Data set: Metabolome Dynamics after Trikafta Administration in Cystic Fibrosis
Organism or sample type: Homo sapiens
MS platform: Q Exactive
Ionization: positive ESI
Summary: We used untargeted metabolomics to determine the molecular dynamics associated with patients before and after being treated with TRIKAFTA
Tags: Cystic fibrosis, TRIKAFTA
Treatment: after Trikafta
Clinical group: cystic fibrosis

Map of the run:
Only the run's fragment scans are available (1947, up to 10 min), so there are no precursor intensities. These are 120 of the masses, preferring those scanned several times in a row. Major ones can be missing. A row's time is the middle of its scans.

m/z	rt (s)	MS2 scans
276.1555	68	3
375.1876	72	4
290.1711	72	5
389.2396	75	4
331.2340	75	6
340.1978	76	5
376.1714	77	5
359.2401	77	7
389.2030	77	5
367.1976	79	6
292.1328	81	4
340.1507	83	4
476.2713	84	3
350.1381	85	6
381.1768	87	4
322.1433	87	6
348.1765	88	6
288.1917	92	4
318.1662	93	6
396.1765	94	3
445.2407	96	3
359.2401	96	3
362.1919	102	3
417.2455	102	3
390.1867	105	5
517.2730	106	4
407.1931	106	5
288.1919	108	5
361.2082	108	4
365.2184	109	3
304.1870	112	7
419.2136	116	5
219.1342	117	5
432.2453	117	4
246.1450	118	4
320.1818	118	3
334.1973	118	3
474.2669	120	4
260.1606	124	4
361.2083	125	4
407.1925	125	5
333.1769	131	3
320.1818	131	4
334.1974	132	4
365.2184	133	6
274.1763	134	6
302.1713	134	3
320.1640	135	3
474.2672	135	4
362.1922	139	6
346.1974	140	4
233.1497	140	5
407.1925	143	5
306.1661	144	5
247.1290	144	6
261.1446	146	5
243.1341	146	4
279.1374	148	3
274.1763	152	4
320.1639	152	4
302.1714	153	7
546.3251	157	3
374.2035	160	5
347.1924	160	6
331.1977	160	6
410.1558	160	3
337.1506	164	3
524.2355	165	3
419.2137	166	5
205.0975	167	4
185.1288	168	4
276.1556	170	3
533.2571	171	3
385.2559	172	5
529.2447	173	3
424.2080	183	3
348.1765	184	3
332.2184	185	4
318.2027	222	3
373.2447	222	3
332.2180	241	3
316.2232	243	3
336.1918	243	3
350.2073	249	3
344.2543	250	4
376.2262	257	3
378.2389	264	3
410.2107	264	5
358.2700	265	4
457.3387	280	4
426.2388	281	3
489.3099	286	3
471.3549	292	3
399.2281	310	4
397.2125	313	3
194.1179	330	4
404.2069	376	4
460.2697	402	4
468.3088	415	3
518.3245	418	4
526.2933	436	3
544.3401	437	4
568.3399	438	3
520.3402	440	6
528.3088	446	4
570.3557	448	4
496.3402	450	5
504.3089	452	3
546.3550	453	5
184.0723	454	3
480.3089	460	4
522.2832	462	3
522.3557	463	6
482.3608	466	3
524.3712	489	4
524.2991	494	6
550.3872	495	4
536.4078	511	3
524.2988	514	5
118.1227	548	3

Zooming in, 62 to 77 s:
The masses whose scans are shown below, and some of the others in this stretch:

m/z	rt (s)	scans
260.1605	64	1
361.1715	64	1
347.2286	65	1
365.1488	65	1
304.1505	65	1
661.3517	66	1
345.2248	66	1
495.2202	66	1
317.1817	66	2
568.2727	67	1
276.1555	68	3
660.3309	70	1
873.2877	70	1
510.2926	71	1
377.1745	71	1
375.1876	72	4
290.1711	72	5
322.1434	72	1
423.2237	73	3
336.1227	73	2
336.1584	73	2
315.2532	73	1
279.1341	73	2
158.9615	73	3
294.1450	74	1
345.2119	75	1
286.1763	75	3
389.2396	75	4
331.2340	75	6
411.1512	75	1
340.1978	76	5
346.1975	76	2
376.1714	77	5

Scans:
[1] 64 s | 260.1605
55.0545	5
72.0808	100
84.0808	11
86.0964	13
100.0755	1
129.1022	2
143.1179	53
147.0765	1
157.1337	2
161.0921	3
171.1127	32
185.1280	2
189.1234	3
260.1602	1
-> [M+H]+ of C11H21N3O4; probably Val-Ala-Ala, CC(NC(=O)C(C)NC(=O)C(N)C(C)C)C(=O)O or a near isomer. Confidence 0.70.
Annotated peaks: 55.0545 C4H7+; 72.0808 C4H10N+; 84.0808 C5H10N+; 86.0964 C5H12N+; 143.1179 C7H15N2O+; 171.1127 C8H15N2O2+ (C3H7NO2 lost); 260.1602 precursor

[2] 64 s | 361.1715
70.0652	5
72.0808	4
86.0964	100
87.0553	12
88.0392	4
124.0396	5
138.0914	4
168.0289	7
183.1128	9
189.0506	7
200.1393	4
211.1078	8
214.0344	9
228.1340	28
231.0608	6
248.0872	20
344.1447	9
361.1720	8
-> Likely formula C14H24N4O7 ([M+H]+, ion C14H25N4O7+). Confidence 0.92.
Annotated peaks: 70.0652 C4H8N+; 72.0808 C4H10N+; 86.0964 C5H12N+; 87.0553 C3H7N2O+; 124.0396 C6H6NO2+; 138.0914 C8H12NO+; 168.0289 C7H6NO4+; 183.1128 C9H15N2O2+; 189.0506 C6H9N2O5+; 211.1078 C10H15N2O3+; 214.0344 C8H8NO6+; 228.1340 C10H18N3O3+; 231.0608 C8H11N2O6+; 248.0872 C8H14N3O6+; 344.1447 C14H22N3O7+ (NH3 lost); 361.1720 precursor
Chance of each structure for C14H24N4O7 [M+H]+: Leu-Asn-Asp, CC(C)CC(N)C(=O)NC(CC(N)=O)C(=O)NC(CC(=O)O)C(=O)O (11%); Ile-Asn-Asp, CCC(C)C(N)C(=O)NC(CC(N)=O)C(=O)NC(CC(=O)O)C(=O)O (6%); none of these (83%)

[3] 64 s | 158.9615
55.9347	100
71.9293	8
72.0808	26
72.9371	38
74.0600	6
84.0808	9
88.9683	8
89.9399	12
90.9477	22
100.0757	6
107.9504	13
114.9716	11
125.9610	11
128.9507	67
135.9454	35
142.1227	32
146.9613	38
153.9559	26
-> Reads as salt cluster ion. Confidence 0.80.

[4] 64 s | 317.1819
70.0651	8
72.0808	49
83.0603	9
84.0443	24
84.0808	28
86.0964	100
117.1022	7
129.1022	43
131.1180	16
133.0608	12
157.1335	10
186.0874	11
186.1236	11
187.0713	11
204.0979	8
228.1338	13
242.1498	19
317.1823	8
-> Likely formula C13H24N4O5 ([M+H]+, ion C13H25N4O5+). Confidence 0.96.
Annotated peaks: 70.0651 C4H8N+; 72.0808 C4H10N+; 83.0603 C4H7N2+; 84.0443 C4H6NO+; 84.0808 C5H10N+; 86.0964 C5H12N+; 117.1022 C5H13N2O+; 129.1022 C6H13N2O+; 131.1180 C6H15N2O+; 133.0608 C4H9N2O3+; 157.1335 C8H17N2O+; 186.0874 C7H12N3O3+; 186.1236 C8H16N3O2+; 187.0713 C7H11N2O4+; 204.0979 C7H14N3O4+; 228.1338 C10H18N3O3+ (C3H7NO2 lost); 242.1498 C11H20N3O3+ (C2H5NO2 lost); 317.1823 precursor

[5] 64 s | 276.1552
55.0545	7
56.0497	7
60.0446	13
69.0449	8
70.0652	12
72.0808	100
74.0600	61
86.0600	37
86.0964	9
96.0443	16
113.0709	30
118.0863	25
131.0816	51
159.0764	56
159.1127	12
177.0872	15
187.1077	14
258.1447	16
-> Likely formula C11H21N3O5 ([M+H]+, ion C11H22N3O5+). Confidence 0.98.
Annotated peaks: 55.0545 C4H7+; 56.0497 C3H6N+; 60.0446 C2H6NO+; 69.0449 C3H5N2+; 70.0652 C4H8N+; 72.0808 C4H10N+; 74.0600 C3H8NO+; 86.0600 C4H8NO+; 86.0964 C5H12N+; 96.0443 C5H6NO+; 113.0709 C5H9N2O+; 118.0863 C5H12NO2+; 131.0816 C5H11N2O2+; 159.0764 C6H11N2O3+; 159.1127 C7H15N2O2+; 177.0872 C6H13N2O4+ (C5H9NO lost); 187.1077 C8H15N2O3+ (C3H7NO2 lost); 258.1447 C11H20N3O4+ (H2O lost)
Chance of each structure for C11H21N3O5 [M+H]+: Gly-Thr-Val, CC(C)C(NC(=O)C(NC(=O)CN)C(C)O)C(=O)O (29%); Ser-Ala-Val, CC(NC(=O)C(N)CO)C(=O)NC(C(=O)O)C(C)C (13%); Ala-Ser-Val, CC(N)C(=O)NC(CO)C(=O)NC(C(=O)O)C(C)C (3%); none of these (55%)

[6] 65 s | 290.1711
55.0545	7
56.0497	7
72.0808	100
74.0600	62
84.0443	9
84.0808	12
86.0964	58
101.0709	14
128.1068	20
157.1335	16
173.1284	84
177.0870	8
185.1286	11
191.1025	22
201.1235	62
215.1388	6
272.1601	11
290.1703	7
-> Likely formula C12H23N3O5 ([M+H]+, ion C12H24N3O5+). Confidence 0.97.
Annotated peaks: 55.0545 C4H7+; 56.0497 C3H6N+; 72.0808 C4H10N+; 74.0600 C3H8NO+; 84.0443 C4H6NO+; 84.0808 C5H10N+; 86.0964 C5H12N+; 101.0709 C4H9N2O+; 128.1068 C7H14NO+; 157.1335 C8H17N2O+; 173.1284 C8H17N2O2+; 177.0870 C6H13N2O4+; 185.1286 C9H17N2O2+; 191.1025 C7H15N2O4+ (C5H9NO lost); 201.1235 C9H17N2O3+ (C3H7NO2 lost); 215.1388 C10H19N2O3+ (C2H5NO2 lost); 272.1601 C12H22N3O4+ (H2O lost); 290.1703 precursor

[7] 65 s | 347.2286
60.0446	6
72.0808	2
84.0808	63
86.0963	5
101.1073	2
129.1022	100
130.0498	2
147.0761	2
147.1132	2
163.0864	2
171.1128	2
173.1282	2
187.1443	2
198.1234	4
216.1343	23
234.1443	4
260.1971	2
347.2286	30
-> Tentatively isoleucylseryllysine, CCC(C)C(N)C(=O)NC(CO)C(=O)NC(CCCCN)C(=O)O or a related isomer (C15H30N4O5, [M+H]+). Confidence 0.52. Likely class: Polypeptides.
Annotated peaks: 60.0446 C2H6NO+; 84.0808 C5H10N+; 86.0963 C5H12N+; 129.1022 C6H13N2O+; 198.1234 C9H16N3O2+; 216.1343 C9H18N3O3+; 347.2286 precursor
Chance of each structure for C15H30N4O5 [M+H]+: isoleucylseryllysine, CCC(C)C(N)C(=O)NC(CO)C(=O)NC(CCCCN)C(=O)O (22%); Leu-Ser-Lys, CC(C)CC(N)C(=O)NC(CO)C(=O)NC(CCCCN)C(=O)O (3%); none of these (75%)

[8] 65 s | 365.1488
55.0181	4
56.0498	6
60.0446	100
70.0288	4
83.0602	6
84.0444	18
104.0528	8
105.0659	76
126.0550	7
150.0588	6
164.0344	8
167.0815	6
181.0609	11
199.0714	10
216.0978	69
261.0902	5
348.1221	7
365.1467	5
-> Tentatively Ser-Gln-Met, CSCCC(NC(=O)C(CCC(N)=O)NC(=O)C(N)CO)C(=O)O or a related isomer (C13H24N4O6S, [M+H]+). Confidence 0.68.
Annotated peaks: 55.0181 C3H3O+; 56.0498 C3H6N+; 60.0446 C2H6NO+; 70.0288 C3H4NO+; 83.0602 C4H7N2+; 84.0444 C4H6NO+; 104.0528 C4H10NS+; 105.0659 C3H9N2O2+; 126.0550 C6H8NO2+; 150.0588 C5H12NO2S+; 164.0344 C8H6NO3+; 167.0815 C8H11N2O2+; 181.0609 C8H9N2O3+; 199.0714 C8H11N2O4+; 216.0978 C8H14N3O4+; 261.0902 C10H17N2O4S+; 348.1221 C13H22N3O6S+ (NH3 lost); 365.1467 precursor

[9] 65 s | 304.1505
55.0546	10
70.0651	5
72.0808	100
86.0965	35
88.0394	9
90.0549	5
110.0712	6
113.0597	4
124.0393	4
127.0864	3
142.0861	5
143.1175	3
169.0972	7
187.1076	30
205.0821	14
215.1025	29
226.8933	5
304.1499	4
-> Likely formula C12H21N3O6 ([M+H]+, ion C12H22N3O6+). Confidence 0.98.
Annotated peaks: 55.0546 C4H7+; 70.0651 C4H8N+; 72.0808 C4H10N+; 86.0965 C5H12N+; 88.0394 C3H6NO2+; 90.0549 C3H8NO2+; 110.0712 C5H8N3+; 113.0597 C6H9O2+; 124.0393 C6H6NO2+; 142.0861 C7H12NO2+; 169.0972 C8H13N2O2+; 187.1076 C8H15N2O3+; 205.0821 C7H13N2O5+ (C5H9NO lost); 215.1025 C9H15N2O4+ (C3H7NO2 lost); 304.1499 precursor

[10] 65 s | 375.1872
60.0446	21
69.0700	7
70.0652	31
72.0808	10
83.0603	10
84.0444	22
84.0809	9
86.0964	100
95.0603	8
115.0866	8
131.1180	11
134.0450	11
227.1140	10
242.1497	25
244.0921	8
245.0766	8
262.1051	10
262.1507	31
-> Likely formula C15H26N4O7 ([M+H]+, ion C15H27N4O7+). A better scan would help confirm this. Confidence 0.87.
Annotated peaks: 60.0446 C2H6NO+; 69.0700 C5H9+; 70.0652 C4H8N+; 72.0808 C4H10N+; 83.0603 C4H7N2+; 84.0444 C4H6NO+; 84.0809 C5H10N+; 86.0964 C5H12N+; 95.0603 C5H7N2+; 115.0866 C5H11N2O+; 131.1180 C6H15N2O+; 134.0450 C4H8NO4+; 227.1140 C9H15N4O3+; 242.1497 C11H20N3O3+; 244.0921 C9H14N3O5+; 245.0766 C9H13N2O6+

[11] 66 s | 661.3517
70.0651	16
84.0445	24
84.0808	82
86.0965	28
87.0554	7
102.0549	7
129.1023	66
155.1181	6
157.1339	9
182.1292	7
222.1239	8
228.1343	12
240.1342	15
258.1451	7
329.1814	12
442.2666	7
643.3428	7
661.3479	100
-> Tentative composition C27H49N8O11+. Confidence 0.64.
Annotated peaks: 70.0651 C4H8N+; 84.0445 C4H6NO+; 84.0808 C5H10N+; 86.0965 C5H12N+; 87.0554 C3H7N2O+; 102.0549 C4H8NO2+; 129.1023 C6H13N2O+; 155.1181 C8H15N2O+; 157.1339 C8H17N2O+; 182.1292 C9H16N3O+; 222.1239 C11H16N3O2+; 228.1343 C10H18N3O3+; 240.1342 C11H18N3O3+; 258.1451 C11H20N3O4+; 442.2666 C20H36N5O6+; 643.3428 C27H47N8O10+ (H2O lost); 661.3479 precursor

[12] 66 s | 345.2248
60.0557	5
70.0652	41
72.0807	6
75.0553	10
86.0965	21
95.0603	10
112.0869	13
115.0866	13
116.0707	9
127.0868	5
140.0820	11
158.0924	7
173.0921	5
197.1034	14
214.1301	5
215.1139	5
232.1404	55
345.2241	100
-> Tentatively Gly-Arg-Ile, CCC(C)C(NC(=O)C(CCCN=C(N)N)NC(=O)CN)C(=O)O or a related isomer (C14H28N6O4, [M+H]+). Confidence 0.51.
Annotated peaks: 70.0652 C4H8N+; 72.0807 C4H10N+; 75.0553 C2H7N2O+; 86.0965 C5H12N+; 95.0603 C5H7N2+; 112.0869 C5H10N3+; 115.0866 C5H11N2O+; 116.0707 C5H10NO2+; 127.0868 C6H11N2O+; 140.0820 C6H10N3O+; 158.0924 C6H12N3O2+; 173.0921 C7H13N2O3+; 197.1034 C8H13N4O2+; 214.1301 C8H16N5O2+; 215.1139 C8H15N4O3+; 232.1404 C8H18N5O3+; 345.2241 precursor

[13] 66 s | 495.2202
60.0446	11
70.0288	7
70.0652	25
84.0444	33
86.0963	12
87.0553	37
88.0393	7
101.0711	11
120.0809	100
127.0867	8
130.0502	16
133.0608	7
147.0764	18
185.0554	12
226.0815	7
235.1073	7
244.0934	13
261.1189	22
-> Likely formula C21H30N6O8 ([M+H]+, ion C21H31N6O8+). Confidence 0.99.
Annotated peaks: 60.0446 C2H6NO+; 70.0288 C3H4NO+; 70.0652 C4H8N+; 84.0444 C4H6NO+; 86.0963 C5H12N+; 87.0553 C3H7N2O+; 88.0393 C3H6NO2+; 101.0711 C4H9N2O+; 120.0809 C8H10N+; 127.0867 C6H11N2O+; 130.0502 C5H8NO3+; 133.0608 C4H9N2O3+; 147.0764 C5H11N2O3+; 185.0554 C7H9N2O4+; 226.0815 C9H12N3O4+; 235.1073 C12H15N2O3+; 244.0934 C9H14N3O5+; 261.1189 C9H17N4O5+
Chance of each structure for C21H30N6O8 [M+H]+: NC(=O)CCC(NC(=O)C(CC(N)=O)NC(=O)C(CO)NC(=O)C(N)Cc1ccccc1)C(=O)O (in silico) (24%); none of these (76%)

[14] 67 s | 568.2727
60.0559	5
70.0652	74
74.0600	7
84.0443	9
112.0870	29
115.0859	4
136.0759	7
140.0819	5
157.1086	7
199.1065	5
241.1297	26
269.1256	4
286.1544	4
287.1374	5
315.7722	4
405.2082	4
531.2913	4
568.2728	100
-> Likely formula C24H37N7O9 ([M+H]+, ion C24H38N7O9+). Confidence 0.99. Likely class: Polypeptides.
Annotated peaks: 70.0652 C4H8N+; 74.0600 C3H8NO+; 84.0443 C4H6NO+; 112.0870 C5H10N3+; 115.0859 C5H11N2O+; 136.0759 C8H10NO+; 140.0819 C6H10N3O+; 157.1086 C6H13N4O+; 241.1297 C10H17N4O3+; 286.1544 C16H20N3O2+; 405.2082 C15H29N6O7+; 568.2728 precursor
Chance of each structure for C24H37N7O9 [M+H]+: CC(O)C(NC(=O)C(CCC(=O)O)NC(=O)C(N)CCCNC(=N)N)C(=O)NC(Cc1ccc(O)cc1)C(=O)O (in silico) (14%); CC(O)C(NC(=O)C(N)CCCNC(=N)N)C(=O)NC(CCC(=O)O)C(=O)NC(Cc1ccc(O)cc1)C(=O)O (in silico) (4%); none of these (82%)

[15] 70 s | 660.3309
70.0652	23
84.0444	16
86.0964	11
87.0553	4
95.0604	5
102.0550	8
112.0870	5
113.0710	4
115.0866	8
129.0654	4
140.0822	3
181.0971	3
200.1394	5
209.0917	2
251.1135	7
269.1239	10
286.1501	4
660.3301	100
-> Low-mass fragments fit 140.0822 C6H10N3O+, 129.0654 C5H9N2O2+, 115.0866 C5H11N2O+, 113.0710 C5H9N2O+, 112.0870 C5H10N3+, 102.0550 C4H8NO2+, 95.0604 C5H7N2+, 87.0553 C3H7N2O+, 86.0964 C5H12N+, 84.0444 C4H6NO+, 70.0652 C4H8N+. Possible markers: 86.0964 (leucine or isoleucine immonium), 84.0444 (glutamate or glutamine fragment), 70.0652 (proline immonium). Formula candidates: C28H51N3NaO13+ 0.09. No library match.

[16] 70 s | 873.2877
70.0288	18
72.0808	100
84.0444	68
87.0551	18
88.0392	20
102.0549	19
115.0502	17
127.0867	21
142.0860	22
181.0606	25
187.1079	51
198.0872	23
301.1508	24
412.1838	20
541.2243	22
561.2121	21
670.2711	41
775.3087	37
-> Precursor loses H3PO4 to 775.3087. Low-mass fragments fit 142.0860 C7H12NO2+, 127.0867 C6H11N2O+, 115.0502 C4H7N2O2+, 102.0549 C4H8NO2+, 88.0392 C3H6NO2+, 87.0551 C3H7N2O+, 84.0444 C4H6NO+, 72.0808 C4H10N+, 70.0288 C3H4NO+. Possible markers: 84.0444 (glutamate or glutamine fragment). No confident formula. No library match.

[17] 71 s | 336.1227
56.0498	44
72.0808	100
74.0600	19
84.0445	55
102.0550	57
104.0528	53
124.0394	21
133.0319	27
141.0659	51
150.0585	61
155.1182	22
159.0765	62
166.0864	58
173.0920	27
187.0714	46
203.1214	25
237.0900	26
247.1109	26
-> Likely formula C12H21N3O6S ([M+H]+, ion C12H22N3O6S+). Confidence 0.93.
Annotated peaks: 56.0498 C3H6N+; 72.0808 C4H10N+; 74.0600 C3H8NO+; 84.0445 C4H6NO+; 102.0550 C4H8NO2+; 104.0528 C4H10NS+; 124.0394 C6H6NO2+; 133.0319 C5H9O2S+; 141.0659 C6H9N2O2+; 150.0585 C5H12NO2S+; 155.1182 C8H15N2O+; 159.0765 C6H11N2O3+; 166.0864 C9H12NO2+; 173.0920 C7H13N2O3+; 187.0714 C7H11N2O4+; 203.1214 C9H19N2OS+; 237.0900 C8H17N2O4S+ (C4H5NO2 lost); 247.1109 C10H19N2O3S+ (C2H3NO3 lost)
Chance of each structure for C12H21N3O6S [M+H]+: Gly-Glu-Met, CSCCC(NC(=O)C(CCC(=O)O)NC(=O)CN)C(=O)O (48%); none of these (52%)

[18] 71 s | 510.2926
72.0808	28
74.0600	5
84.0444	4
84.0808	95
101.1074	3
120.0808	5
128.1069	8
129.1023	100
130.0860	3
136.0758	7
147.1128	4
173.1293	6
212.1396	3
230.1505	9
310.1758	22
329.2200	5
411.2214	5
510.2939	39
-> Likely formula C24H39N5O7 ([M+H]+, ion C24H40N5O7+). Confidence 0.98.
Annotated peaks: 72.0808 C4H10N+; 74.0600 C3H8NO+; 84.0444 C4H6NO+; 84.0808 C5H10N+; 120.0808 C8H10N+; 128.1069 C7H14NO+; 129.1023 C6H13N2O+; 136.0758 C8H10NO+; 147.1128 C6H15N2O2+; 173.1293 C8H17N2O2+; 230.1505 C10H20N3O3+; 310.1758 C15H24N3O4+; 510.2939 precursor
Chance of each structure for C24H39N5O7 [M+H]+: CC(C)C(N)C(=O)NC(C(=O)NC(CCCCN)C(=O)NC(Cc1ccc(O)cc1)C(=O)O)C(C)O (in silico) (7%); CC(C)C(NC(=O)C(NC(=O)C(N)CCCCN)C(C)O)C(=O)NC(Cc1ccc(O)cc1)C(=O)O (in silico) (4%); none of these (89%)

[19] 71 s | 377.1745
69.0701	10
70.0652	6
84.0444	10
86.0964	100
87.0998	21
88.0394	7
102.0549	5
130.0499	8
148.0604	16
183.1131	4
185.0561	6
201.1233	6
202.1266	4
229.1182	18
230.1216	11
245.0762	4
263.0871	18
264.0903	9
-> Likely formula C15H25N3O8 ([M+H]+, ion C15H26N3O8+). What was isolated is the M+1 isotope of that ion. Confidence 0.77.

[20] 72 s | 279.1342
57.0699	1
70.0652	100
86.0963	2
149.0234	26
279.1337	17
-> Likely formula C14H18N2O4 ([M+H]+, ion C14H19N2O4+). Confidence 0.99. Likely class: Carboxylic acids and derivatives.
Annotated peaks: 70.0652 C4H8N+; 149.0234 C8H5O3+; 279.1337 precursor
Chance of each structure for C14H18N2O4 [M+H]+: prolyltyrosine, O=C(O)C(Cc1ccc(O)cc1)NC(=O)C1CCCN1 (49%); O=CN(C1CCCN1)C(Cc1ccc(O)cc1)C(=O)O (3%); none of these (48%)

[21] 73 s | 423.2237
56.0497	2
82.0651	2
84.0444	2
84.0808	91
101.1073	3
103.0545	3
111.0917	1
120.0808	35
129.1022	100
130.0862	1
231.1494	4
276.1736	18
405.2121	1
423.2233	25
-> Tentatively Lys-Phe-Glu, NCCCCC(N)C(=O)NC(Cc1ccccc1)C(=O)NC(CCC(=O)O)C(=O)O or a related isomer (C20H30N4O6, [M+H]+). Confidence 0.68. Likely class: Polypeptides.
Annotated peaks: 84.0808 C5H10N+; 120.0808 C8H10N+; 129.1022 C6H13N2O+; 231.1494 C14H19N2O+; 423.2233 precursor

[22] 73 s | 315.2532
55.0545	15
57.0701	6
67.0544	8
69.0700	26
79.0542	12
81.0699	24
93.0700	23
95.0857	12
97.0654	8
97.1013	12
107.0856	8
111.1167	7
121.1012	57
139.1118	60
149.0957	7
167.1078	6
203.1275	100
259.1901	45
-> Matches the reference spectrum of Dibutyl sebacate. Formula C18H34O4, ion [M+H]+, structure CCCCOC(=O)CCCCCCCCC(=O)OCCCC.
Annotated peaks: 55.0545 C4H7+; 57.0701 C4H9+ from *CCCC; 67.0544 C5H7+; 69.0700 C5H9+; 79.0542 C6H7+; 81.0699 C6H9+; 93.0700 C7H9+; 95.0857 C7H11+; 97.0654 C6H9O+; 97.1013 C7H13+; 107.0856 C8H11+; 111.1167 C8H15+; 121.1012 C9H13+; 139.1118 C9H15O+; 149.0957 C10H13O+; 203.1275 C10H19O4+; 259.1901 C14H27O4+ from *OC(=O)CCCCCCCCC(=O)OCCCC

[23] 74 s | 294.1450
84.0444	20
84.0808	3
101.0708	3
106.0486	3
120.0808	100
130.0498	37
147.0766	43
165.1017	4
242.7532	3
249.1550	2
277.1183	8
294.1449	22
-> [M+H]+ of C14H19N3O4. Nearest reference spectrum Phe-Gln, c1cccc(CC(N)C(=O)NC(CCC(N)=O)C(=O)O)c1; the fit is partial, so an isomer is as likely.
Annotated peaks: 84.0444 C4H6NO+; 84.0808 C5H10N+; 101.0708 C4H9N2O+; 120.0808 C8H10N+; 130.0498 C5H8NO3+; 147.0766 C5H11N2O3+; 165.1017 C9H13N2O+; 277.1183 C14H17N2O4+ (NH3 lost); 294.1449 precursor

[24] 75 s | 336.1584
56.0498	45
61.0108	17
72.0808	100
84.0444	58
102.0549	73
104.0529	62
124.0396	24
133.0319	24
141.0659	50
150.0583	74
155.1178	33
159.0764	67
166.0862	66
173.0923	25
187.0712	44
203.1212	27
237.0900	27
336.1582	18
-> Tentatively Val-Met-Ser, CSCCC(NC(=O)C(N)C(C)C)C(=O)NC(CO)C(=O)O or a related isomer (C13H25N3O5S, [M+H]+). Confidence 0.51.
Annotated peaks: 56.0498 C3H6N+; 61.0108 C2H5S+; 72.0808 C4H10N+; 84.0444 C4H6NO+; 102.0549 C4H8NO2+; 104.0529 C4H10NS+; 124.0396 C6H6NO2+; 133.0319 C5H9O2S+; 141.0659 C6H9N2O2+; 150.0583 C5H12NO2S+; 155.1178 C8H15N2O+; 159.0764 C6H11N2O3+; 166.0862 C9H12NO2+; 173.0923 C7H13N2O3+; 187.0712 C7H11N2O4+; 203.1212 C9H19N2OS+; 237.0900 C8H17N2O4S+ (C5H9NO lost); 336.1582 precursor
Chance of each structure for C13H25N3O5S [M+H]+: Val-Met-Ser, CSCCC(NC(=O)C(N)C(C)C)C(=O)NC(CO)C(=O)O (32%); Val-Ser-Met, CSCCC(NC(=O)C(CO)NC(=O)C(N)C(C)C)C(=O)O (4%); none of these (64%)

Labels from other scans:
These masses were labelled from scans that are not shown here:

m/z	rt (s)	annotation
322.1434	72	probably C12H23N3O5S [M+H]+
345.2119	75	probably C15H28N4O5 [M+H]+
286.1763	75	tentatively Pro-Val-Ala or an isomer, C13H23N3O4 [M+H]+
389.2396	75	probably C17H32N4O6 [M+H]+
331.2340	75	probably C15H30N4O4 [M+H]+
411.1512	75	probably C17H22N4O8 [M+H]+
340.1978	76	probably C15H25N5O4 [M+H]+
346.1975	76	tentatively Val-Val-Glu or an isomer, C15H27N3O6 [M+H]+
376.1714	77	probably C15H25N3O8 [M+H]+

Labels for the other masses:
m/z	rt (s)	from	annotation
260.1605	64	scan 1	likely Val-Ala-Ala or an isomer, C11H21N3O4 [M+H]+
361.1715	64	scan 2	probably C14H24N4O7 [M+H]+
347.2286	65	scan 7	tentatively isoleucylseryllysine or an isomer, C15H30N4O5 [M+H]+
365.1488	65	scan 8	tentatively Ser-Gln-Met or an isomer, C13H24N4O6S [M+H]+
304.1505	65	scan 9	probably C12H21N3O6 [M+H]+
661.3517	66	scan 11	tentatively C27H49N8O11+
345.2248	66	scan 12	tentatively Gly-Arg-Ile or an isomer, C14H28N6O4 [M+H]+
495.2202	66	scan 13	probably C21H30N6O8 [M+H]+
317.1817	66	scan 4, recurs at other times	probably C13H24N4O5 [M+H]+ (perhaps background, or a peak's tail)
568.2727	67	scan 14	probably C24H37N7O9 [M+H]+
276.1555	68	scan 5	probably C11H21N3O5 [M+H]+
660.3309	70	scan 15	no label
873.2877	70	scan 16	no label
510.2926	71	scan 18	probably C24H39N5O7 [M+H]+
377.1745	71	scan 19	perhaps an isotope peak of C15H26N3O8+
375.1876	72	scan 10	probably C15H26N4O7 [M+H]+
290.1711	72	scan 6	probably C12H23N3O5 [M+H]+
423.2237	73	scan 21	tentatively Lys-Phe-Glu or an isomer, C20H30N4O6 [M+H]+
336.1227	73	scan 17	probably C12H21N3O6S [M+H]+
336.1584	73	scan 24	tentatively Val-Met-Ser or an isomer, C13H25N3O5S [M+H]+
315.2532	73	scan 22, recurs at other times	putatively Dibutyl sebacate, C18H34O4 [M+H]+, usually a lab contaminant (perhaps background, or a peak's tail)
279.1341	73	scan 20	probably C14H18N2O4 [M+H]+
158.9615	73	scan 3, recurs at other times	probably a salt cluster ion (perhaps background, or a peak's tail)
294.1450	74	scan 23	tentatively Phe-Gln or an isomer, C14H19N3O4 [M+H]+